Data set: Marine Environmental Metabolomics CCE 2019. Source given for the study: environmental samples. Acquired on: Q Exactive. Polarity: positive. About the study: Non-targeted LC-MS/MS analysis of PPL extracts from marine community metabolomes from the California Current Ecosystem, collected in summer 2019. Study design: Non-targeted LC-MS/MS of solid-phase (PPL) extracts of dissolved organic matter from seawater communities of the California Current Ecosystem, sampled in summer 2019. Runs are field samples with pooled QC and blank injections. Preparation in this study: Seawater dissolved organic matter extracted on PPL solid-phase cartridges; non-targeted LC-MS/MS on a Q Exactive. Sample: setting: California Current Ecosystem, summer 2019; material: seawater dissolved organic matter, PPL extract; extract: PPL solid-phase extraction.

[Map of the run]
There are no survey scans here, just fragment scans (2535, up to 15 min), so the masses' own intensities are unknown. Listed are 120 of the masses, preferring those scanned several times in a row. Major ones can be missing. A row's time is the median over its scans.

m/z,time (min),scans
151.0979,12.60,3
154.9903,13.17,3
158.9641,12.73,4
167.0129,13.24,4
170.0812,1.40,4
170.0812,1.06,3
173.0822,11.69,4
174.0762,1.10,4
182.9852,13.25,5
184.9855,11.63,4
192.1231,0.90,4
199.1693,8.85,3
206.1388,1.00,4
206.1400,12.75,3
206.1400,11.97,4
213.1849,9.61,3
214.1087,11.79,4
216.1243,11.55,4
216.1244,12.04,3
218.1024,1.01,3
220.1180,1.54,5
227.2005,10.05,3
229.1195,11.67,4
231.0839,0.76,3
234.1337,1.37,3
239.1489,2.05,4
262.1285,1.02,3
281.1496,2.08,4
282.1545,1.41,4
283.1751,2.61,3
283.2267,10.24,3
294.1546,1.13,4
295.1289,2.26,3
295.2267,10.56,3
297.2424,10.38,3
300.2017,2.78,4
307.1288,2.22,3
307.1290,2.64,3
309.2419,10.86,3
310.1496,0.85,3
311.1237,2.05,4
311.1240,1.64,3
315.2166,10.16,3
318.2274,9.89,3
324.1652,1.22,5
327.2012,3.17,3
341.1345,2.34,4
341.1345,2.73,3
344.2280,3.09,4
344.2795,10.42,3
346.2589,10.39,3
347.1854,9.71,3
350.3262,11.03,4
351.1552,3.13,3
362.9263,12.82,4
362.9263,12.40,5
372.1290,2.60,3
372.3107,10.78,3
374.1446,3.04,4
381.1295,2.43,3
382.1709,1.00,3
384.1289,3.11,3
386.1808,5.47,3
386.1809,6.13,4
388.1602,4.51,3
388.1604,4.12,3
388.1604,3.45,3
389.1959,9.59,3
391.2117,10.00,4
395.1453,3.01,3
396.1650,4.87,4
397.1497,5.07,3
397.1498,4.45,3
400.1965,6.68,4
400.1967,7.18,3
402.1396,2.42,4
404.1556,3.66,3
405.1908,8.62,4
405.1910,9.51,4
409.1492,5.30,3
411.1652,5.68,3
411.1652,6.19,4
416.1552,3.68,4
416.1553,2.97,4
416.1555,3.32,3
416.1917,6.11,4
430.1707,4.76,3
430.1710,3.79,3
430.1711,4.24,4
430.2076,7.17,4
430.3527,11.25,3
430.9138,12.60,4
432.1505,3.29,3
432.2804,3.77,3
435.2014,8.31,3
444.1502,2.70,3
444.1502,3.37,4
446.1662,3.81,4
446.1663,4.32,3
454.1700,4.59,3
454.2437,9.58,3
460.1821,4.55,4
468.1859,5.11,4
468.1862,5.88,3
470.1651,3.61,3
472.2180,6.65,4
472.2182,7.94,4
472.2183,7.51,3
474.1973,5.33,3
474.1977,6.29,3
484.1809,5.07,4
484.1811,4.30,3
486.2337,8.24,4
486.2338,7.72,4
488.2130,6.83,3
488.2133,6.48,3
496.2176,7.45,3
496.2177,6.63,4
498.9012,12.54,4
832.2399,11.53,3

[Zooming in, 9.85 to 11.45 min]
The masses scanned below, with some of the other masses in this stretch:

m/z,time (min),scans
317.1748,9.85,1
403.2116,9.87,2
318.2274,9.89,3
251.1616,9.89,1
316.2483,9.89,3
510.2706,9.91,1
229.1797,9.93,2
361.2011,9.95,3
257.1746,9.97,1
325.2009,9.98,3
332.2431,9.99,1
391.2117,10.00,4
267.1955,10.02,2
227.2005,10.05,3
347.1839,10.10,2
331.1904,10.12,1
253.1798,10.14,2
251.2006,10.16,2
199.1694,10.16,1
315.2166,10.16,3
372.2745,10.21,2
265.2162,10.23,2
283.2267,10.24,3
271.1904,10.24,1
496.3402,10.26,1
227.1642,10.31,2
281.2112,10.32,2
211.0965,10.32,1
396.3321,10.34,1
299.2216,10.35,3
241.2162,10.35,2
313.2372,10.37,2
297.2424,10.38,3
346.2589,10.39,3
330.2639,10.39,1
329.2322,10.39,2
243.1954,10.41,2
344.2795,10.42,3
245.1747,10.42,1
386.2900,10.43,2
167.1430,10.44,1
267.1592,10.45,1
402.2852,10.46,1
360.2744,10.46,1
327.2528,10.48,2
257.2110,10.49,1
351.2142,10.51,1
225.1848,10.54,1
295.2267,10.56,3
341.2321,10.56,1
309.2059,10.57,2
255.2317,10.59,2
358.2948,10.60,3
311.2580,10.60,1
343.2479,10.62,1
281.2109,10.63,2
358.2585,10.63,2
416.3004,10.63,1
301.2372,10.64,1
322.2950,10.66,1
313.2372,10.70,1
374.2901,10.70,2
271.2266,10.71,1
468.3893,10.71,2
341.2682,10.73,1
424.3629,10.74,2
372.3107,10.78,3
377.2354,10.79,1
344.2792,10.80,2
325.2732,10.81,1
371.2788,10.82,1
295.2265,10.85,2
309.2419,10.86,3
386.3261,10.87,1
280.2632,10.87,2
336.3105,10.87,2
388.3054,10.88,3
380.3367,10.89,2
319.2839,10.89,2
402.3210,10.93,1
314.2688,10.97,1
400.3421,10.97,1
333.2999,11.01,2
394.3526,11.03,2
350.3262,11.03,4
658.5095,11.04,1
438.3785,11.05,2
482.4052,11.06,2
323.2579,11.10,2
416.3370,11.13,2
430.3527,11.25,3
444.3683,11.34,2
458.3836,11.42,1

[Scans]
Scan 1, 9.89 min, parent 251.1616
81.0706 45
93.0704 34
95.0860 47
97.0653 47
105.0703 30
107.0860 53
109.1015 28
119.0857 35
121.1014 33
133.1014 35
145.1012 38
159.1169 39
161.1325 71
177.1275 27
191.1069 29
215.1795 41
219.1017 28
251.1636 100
Likely formula C13H24O3 ([M+Na]+, ion C13H24NaO3+). Another ion of the same compound would help confirm this.
Peaks: 251.1636 C13H24NaO3+ (precursor); 177.1275 C12H17O+; 161.1325 C12H17+; 159.1169 C12H15+; 145.1012 C11H13+; 133.1014 C10H13+; 121.1014 C9H13+; 119.0857 C9H11+; 109.1015 C8H13+ loss of C5H11NaO3; 107.0860 C8H11+; 105.0703 C8H9+; 97.0653 C6H9O+ loss of C7H15NaO2; 95.0860 C7H11+ loss of C6H13NaO3; 93.0704 C7H9+; 81.0706 C6H9+ loss of C7H15NaO3

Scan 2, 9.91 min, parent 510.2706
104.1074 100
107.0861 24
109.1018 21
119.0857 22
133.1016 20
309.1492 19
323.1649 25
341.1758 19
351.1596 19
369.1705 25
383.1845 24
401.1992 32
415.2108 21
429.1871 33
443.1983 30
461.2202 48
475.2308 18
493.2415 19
Ion formula C26H40NO9+; adduct and structure open.
Peaks: 461.2202 C25H33O8+; 133.1016 C10H13+; 119.0857 C9H11+; 109.1018 C8H13+; 107.0861 C8H11+

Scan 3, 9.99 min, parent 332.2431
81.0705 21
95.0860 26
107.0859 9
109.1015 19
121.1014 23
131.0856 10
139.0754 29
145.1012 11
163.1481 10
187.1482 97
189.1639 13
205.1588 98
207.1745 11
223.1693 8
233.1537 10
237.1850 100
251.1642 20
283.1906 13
Ion formula C17H34NO5+; adduct and structure open.
Peaks: 283.1906 C16H27O4+; 251.1642 C15H23O3+; 237.1850 C15H25O2+; 233.1537 C15H21O2+; 223.1693 C14H23O2+; 207.1745 C14H23O+; 205.1588 C14H21O+; 189.1639 C14H21+; 187.1482 C14H19+; 163.1481 C12H19+; 145.1012 C11H13+; 139.0754 C8H11O2+; 131.0856 C10H11+; 121.1014 C9H13+; 109.1015 C8H13+; 107.0859 C8H11+; 95.0860 C7H11+; 81.0705 C6H9+

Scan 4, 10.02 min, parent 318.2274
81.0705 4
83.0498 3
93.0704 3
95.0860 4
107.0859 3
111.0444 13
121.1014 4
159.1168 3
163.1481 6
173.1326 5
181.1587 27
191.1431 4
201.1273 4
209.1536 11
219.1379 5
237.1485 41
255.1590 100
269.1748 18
Likely formula C16H28O5 ([M+NH4]+, ion C16H32NO5+).
Peaks: 269.1748 C15H25O4+; 255.1590 C14H23O4+; 237.1485 C14H21O3+; 219.1379 C14H19O2+; 209.1536 C13H21O2+; 181.1587 C12H21O+ loss of C4H11NO4; 173.1326 C13H17+; 163.1481 C12H19+; 121.1014 C9H13+; 111.0444 C6H7O2+; 95.0860 C7H11+

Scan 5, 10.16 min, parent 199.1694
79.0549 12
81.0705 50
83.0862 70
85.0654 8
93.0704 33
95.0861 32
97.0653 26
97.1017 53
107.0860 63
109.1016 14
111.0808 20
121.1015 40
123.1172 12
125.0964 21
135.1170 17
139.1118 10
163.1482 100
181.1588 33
[M+H]+ of C12H22O2: 5-Dodecanolide, CCCCCCCC1CCCC(=O)O1, or an isomer much like it.
Chance of each structure for C12H22O2 [M+H]+: 5-Dodecanolide, CCCCCCCC1CCCC(=O)O1 (0.35); gamma-Dodecalactone, CCCCCCCCC1CCC(=O)O1 (0.05); 7-Hexyloxepan-2-one, CCCCCCC1CCCCC(=O)O1 (0.05); none of these (0.55)
Peaks: 181.1588 C12H21O+ loss of H2O; 163.1482 C12H19+ loss of 2 H2O; 139.1118 C9H15O+ loss of C3H8O; 135.1170 C10H15+; 125.0964 C8H13O+ loss of C4H10O; 123.1172 C9H15+ loss of C3H8O2; 121.1015 C9H13+; 111.0808 C7H11O+ loss of C5H12O; 109.1016 C8H13+ loss of C4H10O2; 107.0860 C8H11+; 97.1017 C7H13+ loss of C5H10O2; 97.0653 C6H9O+ loss of C6H14O; 95.0861 C7H11+ loss of C5H12O2; 93.0704 C7H9+; 85.0654 C5H9O+ loss of C7H14O; 83.0862 C6H11+ loss of C6H12O2; 81.0705 C6H9+ loss of C6H14O2; 79.0549 C6H7+

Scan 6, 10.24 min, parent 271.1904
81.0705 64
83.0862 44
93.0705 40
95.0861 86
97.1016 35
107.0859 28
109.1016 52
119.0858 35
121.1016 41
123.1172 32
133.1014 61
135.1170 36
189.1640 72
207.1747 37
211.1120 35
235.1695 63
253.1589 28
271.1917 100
Ion formula C15H27O4+; adduct and structure open.
Peaks: 271.1917 C15H27O4+ (precursor); 235.1695 C15H23O2+ loss of 2 H2O; 207.1747 C14H23O+ loss of CH2O2 + H2O; 189.1640 C14H21+; 135.1170 C10H15+ loss of C5H12O4; 133.1014 C10H13+; 123.1172 C9H15+ loss of C6H12O4; 121.1016 C9H13+ loss of C6H14O4; 119.0858 C9H11+; 109.1016 C8H13+ loss of C7H14O4; 107.0859 C8H11+ loss of C7H16O4; 97.1016 C7H13+ loss of C8H14O4; 95.0861 C7H11+ loss of C8H16O4; 93.0705 C7H9+ loss of C8H18O4; 83.0862 C6H11+ loss of C9H16O4; 81.0705 C6H9+ loss of C9H18O4

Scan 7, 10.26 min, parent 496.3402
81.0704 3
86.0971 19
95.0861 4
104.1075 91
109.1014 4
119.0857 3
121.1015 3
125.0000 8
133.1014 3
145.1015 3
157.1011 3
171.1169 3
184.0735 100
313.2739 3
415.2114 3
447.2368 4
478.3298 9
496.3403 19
LPC 16:0, C24H50NO7P, [M+H]+; lysophosphatidylcholine by its class-specific fragments.
Peaks: 496.3403 C24H51NO7P+ (precursor); 478.3298 C24H49NO6P+ loss of H2O; 184.0735 C5H15NO4P+; 125.0000 C2H6O4P+; 104.1075 C5H14NO+; 95.0861 C7H11+; 86.0971 C5H12N+

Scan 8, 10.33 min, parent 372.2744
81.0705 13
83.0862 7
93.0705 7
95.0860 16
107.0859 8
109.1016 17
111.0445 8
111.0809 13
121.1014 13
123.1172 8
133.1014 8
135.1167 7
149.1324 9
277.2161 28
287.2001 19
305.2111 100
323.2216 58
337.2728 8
Likely formula C20H34O5 ([M+NH4]+, ion C20H38NO5+).
Peaks: 323.2216 C19H31O4+; 305.2111 C19H29O3+; 277.2161 C18H29O2+; 149.1324 C11H17+; 135.1167 C10H15+; 133.1014 C10H13+; 123.1172 C9H15+; 121.1014 C9H13+; 111.0809 C7H11O+; 111.0445 C6H7O2+; 109.1016 C8H13+; 107.0859 C8H11+; 95.0860 C7H11+; 93.0705 C7H9+; 83.0862 C6H11+; 81.0705 C6H9+

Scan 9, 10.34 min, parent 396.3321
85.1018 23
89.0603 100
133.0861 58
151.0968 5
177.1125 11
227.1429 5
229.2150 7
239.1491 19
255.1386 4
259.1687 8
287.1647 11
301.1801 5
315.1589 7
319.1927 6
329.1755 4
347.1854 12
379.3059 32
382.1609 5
Likely formula C20H42O6 ([M+NH4]+, ion C20H46NO6+).
Chance of each structure for C20H42O6 [M+NH4]+: 2-[2-[2-[2-(2-decoxyethoxy)ethoxy]ethoxy]ethoxy]ethanol, CCCCCCCCCCOCCOCCOCCOCCOCCO (0.45); CCCCCCC(C)CCOCCOCCOCCOCCOCCO (0.07); CCC(C)CCCCCCOCCOCCOCCOCCOCCO (0.06); CC(C)CCCC(C)CCOCCOCCOCCOCCOCCO (0.05); CC(C)CCCCCCCOCCOCCOCCOCCOCCO (0.03); none of these (0.34)
Peaks: 379.3059 C20H43O6+ loss of NH3; 239.1491 C10H23O6+ loss of C10H23N; 177.1125 C8H17O4+; 151.0968 C6H15O4+; 133.0861 C6H13O3+; 89.0603 C4H9O2+; 85.1018 C6H13+

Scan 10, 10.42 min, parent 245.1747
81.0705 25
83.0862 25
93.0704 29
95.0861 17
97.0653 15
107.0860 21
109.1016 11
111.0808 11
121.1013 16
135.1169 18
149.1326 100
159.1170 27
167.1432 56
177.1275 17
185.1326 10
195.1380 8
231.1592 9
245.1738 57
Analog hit: 1,4-dioxacyclohexadecane-5,16-dione | O=C1CCCCCCCCCCC(=O)OCCO1 | [M+H]+ | delta -12.0000 | -C. (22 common, 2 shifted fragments) Ion C13H25O4+, neutral C13H24O4. The scaffold is a hypothesis.
Peaks: 245.1738 C13H25O4+ (precursor); 231.1592 C12H23O4+ loss of CH2; 195.1380 C12H19O2+; 177.1275 C12H17O+; 167.1432 C11H19O+ loss of C2H6O3; 159.1170 C12H15+; 149.1326 C11H17+; 135.1169 C10H15+; 121.1013 C9H13+; 111.0808 C7H11O+ loss of C6H14O3; 109.1016 C8H13+ loss of C5H12O4; 107.0860 C8H11+; 97.0653 C6H9O+ loss of C7H16O3; 95.0861 C7H11+ loss of C6H14O4; 93.0704 C7H9+; 83.0862 C6H11+ loss of C7H14O4; 81.0705 C6H9+ loss of C7H16O4

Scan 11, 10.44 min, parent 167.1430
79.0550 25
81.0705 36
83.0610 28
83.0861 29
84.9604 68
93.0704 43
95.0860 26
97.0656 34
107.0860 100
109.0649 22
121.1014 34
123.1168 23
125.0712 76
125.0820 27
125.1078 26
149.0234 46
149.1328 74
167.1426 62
Ion formula C11H19O+; adduct and structure open.
Chance of each structure for C11H18O [M+H]+: 3-methyl-6-prop-1-en-2-ylcycloheptan-1-one, C=C(C)C1CCC(C)CC(=O)C1 (0.13); Cyclohexanone, 2-isopropenyl-2,5-dimethyl-, C=C(C)C1(C)CCC(C)CC1=O (0.06); 2,6-dimethyl-8-methylidene-3-oxabicyclo[3.3.1]nonane, C=C1CC(C)C2COC(C)C1C2 (0.05); 2,6,6-Trimethyl-1-cyclohexene-1-acetaldehyde, CC1=C(CC=O)C(C)(C)CCC1 (0.05); none of these (0.71)
Peaks: 167.1426 C11H19O+ (precursor); 149.1328 C11H17+ loss of H2O; 123.1168 C9H15+ loss of C2H4O; 121.1014 C9H13+ loss of C2H6O; 109.0649 C7H9O+ loss of C4H10; 107.0860 C8H11+ loss of C3H8O; 97.0656 C6H9O+ loss of C5H10; 95.0860 C7H11+ loss of C4H8O; 93.0704 C7H9+ loss of C4H10O; 83.0861 C6H11+ loss of C5H8O; 81.0705 C6H9+ loss of C5H10O; 79.0550 C6H7+ loss of C5H12O

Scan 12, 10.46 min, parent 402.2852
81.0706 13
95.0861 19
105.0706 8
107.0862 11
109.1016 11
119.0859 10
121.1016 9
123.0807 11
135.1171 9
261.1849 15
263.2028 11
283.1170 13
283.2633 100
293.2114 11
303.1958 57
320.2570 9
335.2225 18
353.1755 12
Likely formula C21H36O6 ([M+NH4]+, ion C21H40NO6+).
Peaks: 335.2225 C20H31O4+; 303.1958 C19H27O3+; 293.2114 C18H29O3+; 283.2633 C18H35O2+ loss of C3H5NO4; 135.1171 C10H15+; 123.0807 C8H11O+; 121.1016 C9H13+; 119.0859 C9H11+; 109.1016 C8H13+; 107.0862 C8H11+; 105.0706 C8H9+; 95.0861 C7H11+; 81.0706 C6H9+

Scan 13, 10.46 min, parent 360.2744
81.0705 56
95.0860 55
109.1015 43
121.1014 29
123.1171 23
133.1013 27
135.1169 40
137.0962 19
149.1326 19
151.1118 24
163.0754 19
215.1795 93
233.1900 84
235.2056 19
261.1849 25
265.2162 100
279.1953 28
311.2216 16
Ion formula C19H38NO5+; adduct and structure open.
Peaks: 311.2216 C18H31O4+; 279.1953 C17H27O3+; 265.2162 C17H29O2+; 261.1849 C17H25O2+; 235.2056 C16H27O+; 233.1900 C16H25O+; 215.1795 C16H23+; 163.0754 C10H11O2+; 151.1118 C10H15O+; 149.1326 C11H17+; 137.0962 C9H13O+; 135.1169 C10H15+; 133.1013 C10H13+; 123.1171 C9H15+; 121.1014 C9H13+; 109.1015 C8H13+; 95.0860 C7H11+; 81.0705 C6H9+

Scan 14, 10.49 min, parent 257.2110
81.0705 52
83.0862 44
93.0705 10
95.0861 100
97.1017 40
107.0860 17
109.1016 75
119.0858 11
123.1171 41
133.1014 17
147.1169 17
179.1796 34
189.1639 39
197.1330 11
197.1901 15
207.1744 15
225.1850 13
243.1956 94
Ion formula C15H29O3+; adduct and structure open.
Peaks: 243.1956 C14H27O3+ loss of CH2; 225.1850 C14H25O2+ loss of CH4O; 207.1744 C14H23O+; 197.1901 C13H25O+ loss of C2H4O2; 189.1639 C14H21+; 179.1796 C13H23+ loss of C2H6O3; 133.1014 C10H13+; 123.1171 C9H15+ loss of C6H14O3; 119.0858 C9H11+; 109.1016 C8H13+ loss of C7H16O3; 107.0860 C8H11+; 97.1017 C7H13+ loss of C8H16O3; 95.0861 C7H11+ loss of C8H18O3; 93.0705 C7H9+; 83.0862 C6H11+ loss of C9H18O3; 81.0705 C6H9+ loss of C9H20O3

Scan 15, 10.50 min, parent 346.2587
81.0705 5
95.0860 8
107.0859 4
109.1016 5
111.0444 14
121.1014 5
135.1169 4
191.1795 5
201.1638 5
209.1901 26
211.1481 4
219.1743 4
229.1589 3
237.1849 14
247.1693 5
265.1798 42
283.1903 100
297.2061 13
Likely formula C18H32O5 ([M+NH4]+, ion C18H36NO5+).
Peaks: 297.2061 C17H29O4+; 283.1903 C16H27O4+; 265.1798 C16H25O3+; 247.1693 C16H23O2+; 237.1849 C15H25O2+; 219.1743 C15H23O+; 209.1901 C14H25O+ loss of C4H11NO4; 201.1638 C15H21+; 135.1169 C10H15+; 121.1014 C9H13+; 111.0444 C6H7O2+; 109.1016 C8H13+; 95.0860 C7H11+; 81.0705 C6H9+

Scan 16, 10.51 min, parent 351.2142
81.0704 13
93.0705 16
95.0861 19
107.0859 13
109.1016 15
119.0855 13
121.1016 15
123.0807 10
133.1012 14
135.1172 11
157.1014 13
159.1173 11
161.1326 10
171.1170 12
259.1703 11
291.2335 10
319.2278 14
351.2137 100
Ion formula C18H32NaO5+; adduct and structure open. Another ion of the same compound would help confirm this.
Peaks: 351.2137 C18H32NaO5+ (precursor); 259.1703 C17H23O2+; 171.1170 C13H15+; 161.1326 C12H17+; 159.1173 C12H15+; 157.1014 C12H13+; 135.1172 C10H15+; 133.1012 C10H13+; 123.0807 C8H11O+; 121.1016 C9H13+; 119.0855 C9H11+; 109.1016 C8H13+; 107.0859 C8H11+; 95.0861 C7H11+; 93.0705 C7H9+; 81.0704 C6H9+

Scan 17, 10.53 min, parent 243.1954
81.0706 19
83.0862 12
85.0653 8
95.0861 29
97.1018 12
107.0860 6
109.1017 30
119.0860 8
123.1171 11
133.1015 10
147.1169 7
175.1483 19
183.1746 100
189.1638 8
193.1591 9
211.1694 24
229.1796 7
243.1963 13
Ion formula C14H27O3+; adduct and structure open.
Peaks: 243.1963 C14H27O3+ (precursor); 211.1694 C13H23O2+ loss of CH4O; 193.1591 C13H21O+; 189.1638 C14H21+ loss of 3 H2O; 183.1746 C12H23O+ loss of C2H4O2; 175.1483 C13H19+; 147.1169 C11H15+; 133.1015 C10H13+; 123.1171 C9H15+ loss of C5H12O3; 119.0860 C9H11+; 109.1017 C8H13+ loss of C6H14O3; 107.0860 C8H11+; 97.1018 C7H13+ loss of C7H14O3; 95.0861 C7H11+ loss of C7H16O3; 85.0653 C5H9O+ loss of C9H18O2; 83.0862 C6H11+ loss of C8H16O3; 81.0706 C6H9+ loss of C8H18O3

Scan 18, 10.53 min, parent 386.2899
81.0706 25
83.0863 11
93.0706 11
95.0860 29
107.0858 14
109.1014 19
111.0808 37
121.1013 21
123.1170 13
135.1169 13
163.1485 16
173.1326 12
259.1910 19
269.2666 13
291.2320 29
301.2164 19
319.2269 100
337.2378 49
Likely formula C21H36O5 ([M+NH4]+, ion C21H40NO5+).
Peaks: 337.2378 C20H33O4+; 319.2269 C20H31O3+; 301.2164 C20H29O2+; 291.2320 C19H31O2+; 259.1910 C14H27O4+ loss of C7H13NO; 173.1326 C13H17+; 163.1485 C12H19+; 135.1169 C10H15+; 123.1170 C9H15+; 121.1013 C9H13+; 111.0808 C7H11O+; 109.1014 C8H13+; 107.0858 C8H11+; 95.0860 C7H11+; 93.0706 C7H9+; 83.0863 C6H11+; 81.0706 C6H9+

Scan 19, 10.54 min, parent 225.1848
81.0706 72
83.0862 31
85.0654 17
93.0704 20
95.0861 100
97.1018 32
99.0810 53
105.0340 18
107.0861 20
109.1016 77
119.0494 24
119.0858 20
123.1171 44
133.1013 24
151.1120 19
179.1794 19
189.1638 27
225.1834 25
Ion formula C14H25O2+; adduct and structure open.
Peaks: 225.1834 C14H25O2+ (precursor); 189.1638 C14H21+ loss of 2 H2O; 179.1794 C13H23+ loss of CH2O2; 151.1120 C10H15O+ loss of C4H10O; 123.1171 C9H15+ loss of C5H10O2; 119.0858 C9H11+; 109.1016 C8H13+ loss of C6H12O2; 107.0861 C8H11+ loss of C6H14O2; 99.0810 C6H11O+ loss of C8H14O; 97.1018 C7H13+ loss of C7H12O2; 95.0861 C7H11+ loss of C7H14O2; 93.0704 C7H9+ loss of C7H16O2; 85.0654 C5H9O+ loss of C9H16O; 83.0862 C6H11+ loss of C8H14O2; 81.0706 C6H9+ loss of C8H16O2

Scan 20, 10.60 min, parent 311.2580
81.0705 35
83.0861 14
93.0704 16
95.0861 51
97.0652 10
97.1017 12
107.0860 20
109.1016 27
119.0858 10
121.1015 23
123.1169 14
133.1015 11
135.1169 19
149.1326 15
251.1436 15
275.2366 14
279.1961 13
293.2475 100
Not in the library, but it fragments like FA 20:2 offset by +1.9793 = +O -CH2. (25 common, 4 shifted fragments) Ion C19H35O3+, neutral C19H34O3. The formula is firmer than the structure.
Peaks: 293.2475 C19H33O2+ loss of H2O; 149.1326 C11H17+ loss of C8H18O3; 135.1169 C10H15+ loss of C9H20O3; 133.1015 C10H13+; 123.1169 C9H15+ loss of C10H20O3; 121.1015 C9H13+ loss of C10H22O3; 119.0858 C9H11+; 109.1016 C8H13+; 107.0860 C8H11+; 97.1017 C7H13+; 97.0652 C6H9O+; 95.0861 C7H11+; 93.0704 C7H9+; 83.0861 C6H11+; 81.0705 C6H9+

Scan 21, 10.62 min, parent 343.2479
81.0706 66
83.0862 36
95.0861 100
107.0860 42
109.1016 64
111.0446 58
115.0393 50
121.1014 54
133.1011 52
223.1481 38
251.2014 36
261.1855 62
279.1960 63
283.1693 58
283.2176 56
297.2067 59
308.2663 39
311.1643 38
Likely formula C19H34O5 ([M+H]+, ion C19H35O5+).
Peaks: 297.2067 C17H29O4+ loss of C2H6O; 279.1960 C17H27O3+; 261.1855 C17H25O2+; 251.2014 C16H27O2+ loss of C3H8O3; 133.1011 C10H13+; 121.1014 C9H13+; 115.0393 C5H7O3+; 111.0446 C6H7O2+; 109.1016 C8H13+; 107.0860 C8H11+; 95.0861 C7H11+; 83.0862 C6H11+; 81.0706 C6H9+

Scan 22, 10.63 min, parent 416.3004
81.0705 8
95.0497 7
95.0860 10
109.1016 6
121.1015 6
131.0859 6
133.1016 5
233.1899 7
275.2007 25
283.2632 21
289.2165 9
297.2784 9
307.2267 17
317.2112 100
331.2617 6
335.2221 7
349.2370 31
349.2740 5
Likely formula C22H38O6 ([M+NH4]+, ion C22H42NO6+).
Peaks: 335.2221 C20H31O4+; 317.2112 C20H29O3+; 307.2267 C19H31O3+; 289.2165 C19H29O2+; 283.2632 C18H35O2+ loss of C4H7NO4; 133.1016 C10H13+; 131.0859 C10H11+; 121.1015 C9H13+; 109.1016 C8H13+; 95.0860 C7H11+; 95.0497 C6H7O+; 81.0705 C6H9+

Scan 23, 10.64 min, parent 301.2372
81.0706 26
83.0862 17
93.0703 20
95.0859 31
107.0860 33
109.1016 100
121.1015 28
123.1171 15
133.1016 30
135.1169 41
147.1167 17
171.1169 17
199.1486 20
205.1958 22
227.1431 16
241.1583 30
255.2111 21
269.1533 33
Ion formula probably C17H33O4+.
Peaks: 205.1958 C15H25+; 199.1486 C15H19+; 147.1167 C11H15+; 135.1169 C10H15+; 133.1016 C10H13+; 123.1171 C9H15+ loss of C8H18O4; 121.1015 C9H13+; 109.1016 C8H13+ loss of C9H20O4; 107.0860 C8H11+; 95.0859 C7H11+; 93.0703 C7H9+; 83.0862 C6H11+; 81.0706 C6H9+

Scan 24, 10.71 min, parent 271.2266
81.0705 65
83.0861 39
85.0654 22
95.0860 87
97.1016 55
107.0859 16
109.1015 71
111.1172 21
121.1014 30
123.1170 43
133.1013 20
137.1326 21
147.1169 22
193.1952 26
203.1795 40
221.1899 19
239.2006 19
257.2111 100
Likely formula C16H30O3 ([M+H]+, ion C16H31O3+).
Peaks: 257.2111 C15H29O3+ loss of CH2; 239.2006 C15H27O2+ loss of CH4O; 221.1899 C15H25O+; 203.1795 C15H23+; 193.1952 C14H25+ loss of C2H6O3; 147.1169 C11H15+; 137.1326 C10H17+ loss of C6H14O3; 133.1013 C10H13+; 123.1170 C9H15+ loss of C7H16O3; 121.1014 C9H13+; 111.1172 C8H15+ loss of C8H16O3; 109.1015 C8H13+ loss of C8H18O3; 107.0859 C8H11+; 97.1016 C7H13+ loss of C9H18O3; 95.0860 C7H11+ loss of C9H20O3; 85.0654 C5H9O+ loss of C11H22O2; 83.0861 C6H11+ loss of C10H20O3; 81.0705 C6H9+ loss of C10H22O3

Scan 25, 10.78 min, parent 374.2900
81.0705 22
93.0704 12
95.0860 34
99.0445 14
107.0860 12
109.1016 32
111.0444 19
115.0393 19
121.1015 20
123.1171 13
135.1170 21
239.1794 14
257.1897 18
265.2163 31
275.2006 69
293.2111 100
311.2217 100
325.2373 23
Likely formula C20H36O5 ([M+NH4]+, ion C20H40NO5+).
Peaks: 325.2373 C19H33O4+; 311.2217 C18H31O4+; 293.2111 C18H29O3+; 275.2006 C18H27O2+; 265.2163 C17H29O2+; 135.1170 C10H15+; 123.1171 C9H15+; 121.1015 C9H13+; 115.0393 C5H7O3+; 111.0444 C6H7O2+; 109.1016 C8H13+; 107.0860 C8H11+; 99.0445 C5H7O2+; 95.0860 C7H11+; 93.0704 C7H9+; 81.0705 C6H9+

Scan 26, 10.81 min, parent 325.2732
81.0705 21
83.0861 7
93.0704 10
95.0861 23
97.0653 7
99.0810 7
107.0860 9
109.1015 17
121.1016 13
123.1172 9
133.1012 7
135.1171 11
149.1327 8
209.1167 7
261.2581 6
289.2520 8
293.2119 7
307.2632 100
Level 3: related to FA 18:2;O, with +C2H4 (+28.0313 Da). 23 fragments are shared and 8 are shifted. Likely C20H36O3, observed as [M+H]+. Most simply C2H4 more (chain two carbons longer, or two methyls), position undetermined. The link is tentative.
Peaks: 307.2632 C20H35O2+ loss of H2O; 261.2581 C19H33+ loss of CH2O2 + H2O; 149.1327 C11H17+ loss of C9H20O3; 135.1171 C10H15+ loss of C10H22O3; 133.1012 C10H13+; 123.1172 C9H15+; 121.1016 C9H13+; 109.1015 C8H13+; 107.0860 C8H11+; 99.0810 C6H11O+; 95.0861 C7H11+; 93.0704 C7H9+; 83.0861 C6H11+; 81.0705 C6H9+

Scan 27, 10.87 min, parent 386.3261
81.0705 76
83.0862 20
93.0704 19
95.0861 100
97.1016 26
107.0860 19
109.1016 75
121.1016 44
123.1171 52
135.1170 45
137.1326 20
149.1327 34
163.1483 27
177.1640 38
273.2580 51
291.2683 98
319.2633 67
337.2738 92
Ion formula C22H44NO4+; adduct and structure open.
Peaks: 337.2738 C21H37O3+; 319.2633 C21H35O2+; 291.2683 C20H35O+; 273.2580 C20H33+; 177.1640 C13H21+; 163.1483 C12H19+; 149.1327 C11H17+; 137.1326 C10H17+; 135.1170 C10H15+; 123.1171 C9H15+; 121.1016 C9H13+; 109.1016 C8H13+; 107.0860 C8H11+; 97.1016 C7H13+; 95.0861 C7H11+; 93.0704 C7H9+; 83.0862 C6H11+; 81.0705 C6H9+

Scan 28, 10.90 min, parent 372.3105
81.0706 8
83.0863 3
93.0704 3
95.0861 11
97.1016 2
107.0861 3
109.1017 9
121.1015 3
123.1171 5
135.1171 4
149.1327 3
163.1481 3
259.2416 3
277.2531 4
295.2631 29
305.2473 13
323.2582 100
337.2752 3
Likely formula C21H38O4 ([M+NH4]+, ion C21H42NO4+).
Peaks: 323.2582 C20H35O3+; 295.2631 C19H35O2+ loss of C2H7NO2; 277.2531 C19H33O+; 123.1171 C9H15+; 109.1017 C8H13+; 95.0861 C7H11+; 81.0706 C6H9+

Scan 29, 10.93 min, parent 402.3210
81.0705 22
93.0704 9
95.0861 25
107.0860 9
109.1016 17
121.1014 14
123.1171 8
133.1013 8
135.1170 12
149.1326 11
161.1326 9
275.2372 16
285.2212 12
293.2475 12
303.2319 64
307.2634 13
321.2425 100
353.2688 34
Ion formula C22H44NO5+; adduct and structure open.
Peaks: 353.2688 C21H37O4+; 321.2425 C20H33O3+; 307.2634 C20H35O2+; 303.2319 C20H31O2+; 293.2475 C19H33O2+; 285.2212 C20H29O+; 275.2372 C19H31O+; 161.1326 C12H17+; 149.1326 C11H17+; 135.1170 C10H15+; 133.1013 C10H13+; 123.1171 C9H15+; 121.1014 C9H13+; 109.1016 C8H13+; 107.0860 C8H11+; 95.0861 C7H11+; 93.0704 C7H9+; 81.0705 C6H9+

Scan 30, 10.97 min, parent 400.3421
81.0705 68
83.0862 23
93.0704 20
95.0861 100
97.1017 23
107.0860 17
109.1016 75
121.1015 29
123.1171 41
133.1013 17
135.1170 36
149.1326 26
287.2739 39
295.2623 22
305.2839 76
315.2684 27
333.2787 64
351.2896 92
Likely formula C23H42O4 ([M+NH4]+, ion C23H46NO4+).
Peaks: 351.2896 C22H39O3+; 333.2787 C22H37O2+; 315.2684 C22H35O+; 305.2839 C21H37O+; 287.2739 C21H35+; 149.1326 C11H17+; 135.1170 C10H15+; 133.1013 C10H13+; 123.1171 C9H15+; 121.1015 C9H13+; 109.1016 C8H13+; 107.0860 C8H11+; 97.1017 C7H13+; 95.0861 C7H11+; 93.0704 C7H9+; 83.0862 C6H11+; 81.0705 C6H9+

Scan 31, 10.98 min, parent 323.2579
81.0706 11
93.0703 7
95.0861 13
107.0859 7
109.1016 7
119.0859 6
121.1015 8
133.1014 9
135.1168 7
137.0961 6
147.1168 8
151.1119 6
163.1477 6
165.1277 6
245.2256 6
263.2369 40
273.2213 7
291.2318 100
Ion formula C20H35O3+; adduct and structure open.
Peaks: 291.2318 C19H31O2+ loss of CH4O; 273.2213 C19H29O+; 263.2369 C18H31O+ loss of C2H4O2; 165.1277 C11H17O+ loss of C9H18O2; 151.1119 C10H15O+ loss of C10H20O2; 147.1168 C11H15+ loss of C9H20O3; 137.0961 C9H13O+ loss of C11H22O2; 135.1168 C10H15+ loss of C10H20O3; 133.1014 C10H13+ loss of C10H22O3; 121.1015 C9H13+; 119.0859 C9H11+; 109.1016 C8H13+; 107.0859 C8H11+; 95.0861 C7H11+; 93.0703 C7H9+; 81.0706 C6H9+

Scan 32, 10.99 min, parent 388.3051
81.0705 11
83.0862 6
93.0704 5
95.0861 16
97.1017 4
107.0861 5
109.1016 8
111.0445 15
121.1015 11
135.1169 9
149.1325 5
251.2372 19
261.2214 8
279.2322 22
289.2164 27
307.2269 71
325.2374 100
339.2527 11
Likely formula C21H38O5 ([M+NH4]+, ion C21H42NO5+).
Peaks: 325.2374 C19H33O4+; 307.2269 C19H31O3+; 289.2164 C19H29O2+; 279.2322 C18H31O2+; 261.2214 C18H29O+; 251.2372 C17H31O+ loss of C4H11NO4; 149.1325 C11H17+; 135.1169 C10H15+; 121.1015 C9H13+; 111.0445 C6H7O2+; 109.1016 C8H13+; 107.0861 C8H11+; 95.0861 C7H11+; 93.0704 C7H9+; 83.0862 C6H11+; 81.0705 C6H9+

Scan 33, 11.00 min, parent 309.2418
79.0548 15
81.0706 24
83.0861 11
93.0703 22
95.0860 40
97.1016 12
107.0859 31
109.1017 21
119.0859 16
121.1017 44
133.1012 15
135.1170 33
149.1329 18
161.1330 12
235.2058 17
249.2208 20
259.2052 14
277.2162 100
Ion formula C19H33O3+; adduct and structure open.
Peaks: 277.2162 C18H29O2+ loss of CH4O; 235.2058 C16H27O+ loss of C3H6O2; 161.1330 C12H17+ loss of C7H16O3; 149.1329 C11H17+ loss of C8H16O3; 135.1170 C10H15+ loss of C9H18O3; 133.1012 C10H13+ loss of C9H20O3; 121.1017 C9H13+ loss of C10H20O3; 119.0859 C9H11+ loss of C10H22O3; 109.1017 C8H13+; 107.0859 C8H11+; 97.1016 C7H13+; 95.0860 C7H11+; 93.0703 C7H9+; 83.0861 C6H11+; 81.0706 C6H9+; 79.0548 C6H7+

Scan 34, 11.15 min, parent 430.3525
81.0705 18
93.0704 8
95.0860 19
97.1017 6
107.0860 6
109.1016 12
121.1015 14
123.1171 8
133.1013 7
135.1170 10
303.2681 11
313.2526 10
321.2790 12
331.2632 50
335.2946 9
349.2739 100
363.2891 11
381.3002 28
Ion formula C24H48NO5+; adduct and structure open.
Peaks: 381.3002 C23H41O4+; 349.2739 C22H37O3+; 335.2946 C22H39O2+; 331.2632 C22H35O2+; 321.2790 C21H37O2+; 313.2526 C22H33O+; 303.2681 C21H35O+; 135.1170 C10H15+; 133.1013 C10H13+; 123.1171 C9H15+; 121.1015 C9H13+; 109.1016 C8H13+; 107.0860 C8H11+; 97.1017 C7H13+; 95.0860 C7H11+; 93.0704 C7H9+; 81.0705 C6H9+

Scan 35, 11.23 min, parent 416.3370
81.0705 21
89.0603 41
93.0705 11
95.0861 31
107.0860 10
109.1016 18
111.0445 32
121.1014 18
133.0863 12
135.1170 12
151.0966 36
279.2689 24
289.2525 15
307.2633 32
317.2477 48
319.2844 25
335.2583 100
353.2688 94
Likely formula C23H42O5 ([M+NH4]+, ion C23H46NO5+).
Peaks: 353.2688 C21H37O4+; 335.2583 C21H35O3+; 319.2844 C18H39O4+ loss of C5H7NO; 317.2477 C21H33O2+; 307.2633 C20H35O2+; 289.2525 C20H33O+; 279.2689 C19H35O+ loss of C4H11NO4; 151.0966 C6H15O4+; 135.1170 C10H15+; 121.1014 C9H13+; 111.0445 C6H7O2+; 109.1016 C8H13+; 107.0860 C8H11+; 95.0861 C7H11+; 93.0705 C7H9+; 81.0705 C6H9+

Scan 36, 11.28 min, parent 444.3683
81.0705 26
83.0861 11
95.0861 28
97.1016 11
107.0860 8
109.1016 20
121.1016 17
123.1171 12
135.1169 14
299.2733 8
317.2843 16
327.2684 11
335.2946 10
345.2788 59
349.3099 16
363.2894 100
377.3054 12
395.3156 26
Ion formula C25H50NO5+; adduct and structure open.
Peaks: 395.3156 C24H43O4+; 377.3054 C24H41O3+; 363.2894 C23H39O3+; 345.2788 C23H37O2+; 335.2946 C22H39O2+; 327.2684 C23H35O+; 317.2843 C22H37O+; 299.2733 C22H35+; 135.1169 C10H15+; 123.1171 C9H15+; 121.1016 C9H13+; 109.1016 C8H13+; 107.0860 C8H11+; 97.1016 C7H13+; 95.0861 C7H11+; 83.0861 C6H11+; 81.0705 C6H9+

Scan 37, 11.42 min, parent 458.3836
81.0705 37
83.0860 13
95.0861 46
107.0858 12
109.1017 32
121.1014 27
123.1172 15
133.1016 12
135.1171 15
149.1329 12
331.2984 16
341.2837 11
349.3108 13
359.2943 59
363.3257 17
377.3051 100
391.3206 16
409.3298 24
Likely formula C26H48O5 ([M+NH4]+, ion C26H52NO5+).
Peaks: 391.3206 C25H43O3+; 377.3051 C24H41O3+; 363.3257 C24H43O2+; 359.2943 C24H39O2+; 349.3108 C23H41O2+; 341.2837 C24H37O+; 149.1329 C11H17+; 135.1171 C10H15+; 133.1016 C10H13+; 123.1172 C9H15+; 121.1014 C9H13+; 109.1017 C8H13+; 107.0858 C8H11+; 95.0861 C7H11+; 83.0860 C6H11+; 81.0705 C6H9+

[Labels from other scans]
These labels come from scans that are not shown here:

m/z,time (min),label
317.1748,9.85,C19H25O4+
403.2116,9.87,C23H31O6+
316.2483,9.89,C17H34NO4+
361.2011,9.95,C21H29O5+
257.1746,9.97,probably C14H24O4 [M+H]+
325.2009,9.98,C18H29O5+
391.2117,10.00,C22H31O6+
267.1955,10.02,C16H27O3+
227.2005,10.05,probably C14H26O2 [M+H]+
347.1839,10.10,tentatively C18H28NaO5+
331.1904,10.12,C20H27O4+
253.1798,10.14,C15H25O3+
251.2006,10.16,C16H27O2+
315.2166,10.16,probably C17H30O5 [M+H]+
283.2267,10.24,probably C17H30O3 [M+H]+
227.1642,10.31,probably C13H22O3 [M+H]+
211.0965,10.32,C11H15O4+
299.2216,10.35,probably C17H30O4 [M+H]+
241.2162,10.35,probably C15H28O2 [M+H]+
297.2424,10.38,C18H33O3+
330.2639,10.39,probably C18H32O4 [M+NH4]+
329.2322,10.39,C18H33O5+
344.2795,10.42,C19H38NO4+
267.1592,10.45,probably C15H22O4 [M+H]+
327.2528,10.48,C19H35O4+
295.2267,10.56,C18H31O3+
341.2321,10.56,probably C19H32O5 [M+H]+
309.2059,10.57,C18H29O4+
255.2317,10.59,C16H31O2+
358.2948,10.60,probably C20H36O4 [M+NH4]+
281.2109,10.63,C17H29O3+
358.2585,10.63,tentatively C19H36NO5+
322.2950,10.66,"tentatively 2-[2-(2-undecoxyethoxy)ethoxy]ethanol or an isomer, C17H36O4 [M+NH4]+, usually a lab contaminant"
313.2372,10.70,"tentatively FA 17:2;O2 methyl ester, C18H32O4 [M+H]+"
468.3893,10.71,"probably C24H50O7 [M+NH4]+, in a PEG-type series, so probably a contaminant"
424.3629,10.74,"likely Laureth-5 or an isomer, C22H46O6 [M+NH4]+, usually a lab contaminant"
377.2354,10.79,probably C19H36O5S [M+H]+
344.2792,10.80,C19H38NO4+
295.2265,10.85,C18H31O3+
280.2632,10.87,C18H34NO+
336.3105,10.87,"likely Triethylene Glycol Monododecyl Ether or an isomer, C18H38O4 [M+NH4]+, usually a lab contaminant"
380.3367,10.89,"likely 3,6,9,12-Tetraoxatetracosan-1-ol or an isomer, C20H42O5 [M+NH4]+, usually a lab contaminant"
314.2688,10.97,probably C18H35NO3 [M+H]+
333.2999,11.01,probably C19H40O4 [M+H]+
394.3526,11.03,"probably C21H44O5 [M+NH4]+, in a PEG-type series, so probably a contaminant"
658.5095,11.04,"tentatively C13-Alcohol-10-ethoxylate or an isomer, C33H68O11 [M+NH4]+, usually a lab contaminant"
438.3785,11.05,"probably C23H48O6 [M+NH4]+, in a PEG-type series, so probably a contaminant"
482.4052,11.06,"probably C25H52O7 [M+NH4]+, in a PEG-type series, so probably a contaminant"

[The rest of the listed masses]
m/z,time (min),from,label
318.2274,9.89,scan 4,probably C16H28O5 [M+NH4]+
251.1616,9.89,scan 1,probably C13H24O3 [M+Na]+
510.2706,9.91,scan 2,C26H40NO9+
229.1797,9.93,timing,probably [M+H]+ of the molecule that gives 251.1616 (C13H24O3)
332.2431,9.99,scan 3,C17H34NO5+
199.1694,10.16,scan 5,"5-Dodecanolide or an isomer, C12H22O2 [M+H]+"
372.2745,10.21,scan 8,probably C20H34O5 [M+NH4]+
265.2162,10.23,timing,probably [M+H-H2O]+ of the molecule that gives 283.2267 (C17H30O3)
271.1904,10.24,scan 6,C15H27O4+
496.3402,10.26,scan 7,"LPC 16:0, C24H50NO7P [M+H]+"
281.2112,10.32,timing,probably [M+H-H2O]+ of the molecule that gives 299.2216 (C17H30O4)
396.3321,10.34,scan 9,probably C20H42O6 [M+NH4]+
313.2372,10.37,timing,probably [M+H]+ of the molecule that gives 330.2639 (C18H32O4)
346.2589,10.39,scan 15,probably C18H32O5 [M+NH4]+
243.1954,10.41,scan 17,C14H27O3+
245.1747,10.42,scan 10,probably C13H24O4 [M+H]+
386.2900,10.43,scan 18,probably C21H36O5 [M+NH4]+
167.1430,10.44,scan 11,C11H19O+
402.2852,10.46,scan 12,probably C21H36O6 [M+NH4]+
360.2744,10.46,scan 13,C19H38NO5+
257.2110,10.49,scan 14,C15H29O3+
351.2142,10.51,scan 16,probably C18H32NaO5+
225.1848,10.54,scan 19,C14H25O2+
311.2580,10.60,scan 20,C19H35O3+
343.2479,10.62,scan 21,probably C19H34O5 [M+H]+
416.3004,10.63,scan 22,probably C22H38O6 [M+NH4]+
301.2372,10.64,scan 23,tentatively C17H33O4+
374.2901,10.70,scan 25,probably C20H36O5 [M+NH4]+
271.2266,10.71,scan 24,probably C16H30O3 [M+H]+
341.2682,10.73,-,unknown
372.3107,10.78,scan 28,probably C21H38O4 [M+NH4]+
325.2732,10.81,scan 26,probably C20H36O3 [M+H]+
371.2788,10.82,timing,probably [M+H]+ of the molecule that gives 388.3054 (C21H38O5)
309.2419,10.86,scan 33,C19H33O3+
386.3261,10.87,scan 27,C22H44NO4+
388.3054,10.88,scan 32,probably C21H38O5 [M+NH4]+
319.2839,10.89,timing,"probably [M+H]+ of the molecule that gives 336.3105 (likely Triethylene Glycol Monododecyl Ether or an isomer), usually a lab contaminant"
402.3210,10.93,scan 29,C22H44NO5+
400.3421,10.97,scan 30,probably C23H42O4 [M+NH4]+
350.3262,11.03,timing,probably [M+NH4]+ of the molecule that gives 333.2999 (C19H40O4)
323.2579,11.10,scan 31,C20H35O3+
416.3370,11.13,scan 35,probably C23H42O5 [M+NH4]+
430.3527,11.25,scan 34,C24H48NO5+
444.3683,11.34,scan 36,C25H50NO5+
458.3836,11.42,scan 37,probably C26H48O5 [M+NH4]+

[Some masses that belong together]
- At 9.89 min, 2 masses probably come from one molecule, C13H24O3: 251.1616 [M+Na]+ and 229.1797 [M+H]+.
- At 10.24 min, 2 masses probably come from one molecule, C17H30O3: 283.2267 [M+H]+ and 265.2162 [M+H-H2O]+.
- At 10.35 min, 2 masses probably come from one molecule, C17H30O4: 299.2216 [M+H]+ and 281.2112 [M+H-H2O]+.
- At 10.39 min, 2 masses probably come from one molecule, C18H32O4: 330.2639 [M+NH4]+ and 313.2372 [M+H]+.
- At 10.87 min, 2 masses probably come from one molecule, likely Triethylene Glycol Monododecyl Ether or an isomer (C18H38O4), usually a lab contaminant: 336.3105 [M+NH4]+ and 319.2839 [M+H]+.
- At 10.88 min, 2 masses probably come from one molecule, C21H38O5: 388.3054 [M+NH4]+ and 371.2788 [M+H]+.
- At 11.01 min, 2 masses probably come from one molecule, C19H40O4: 333.2999 [M+H]+ and 350.3262 [M+NH4]+.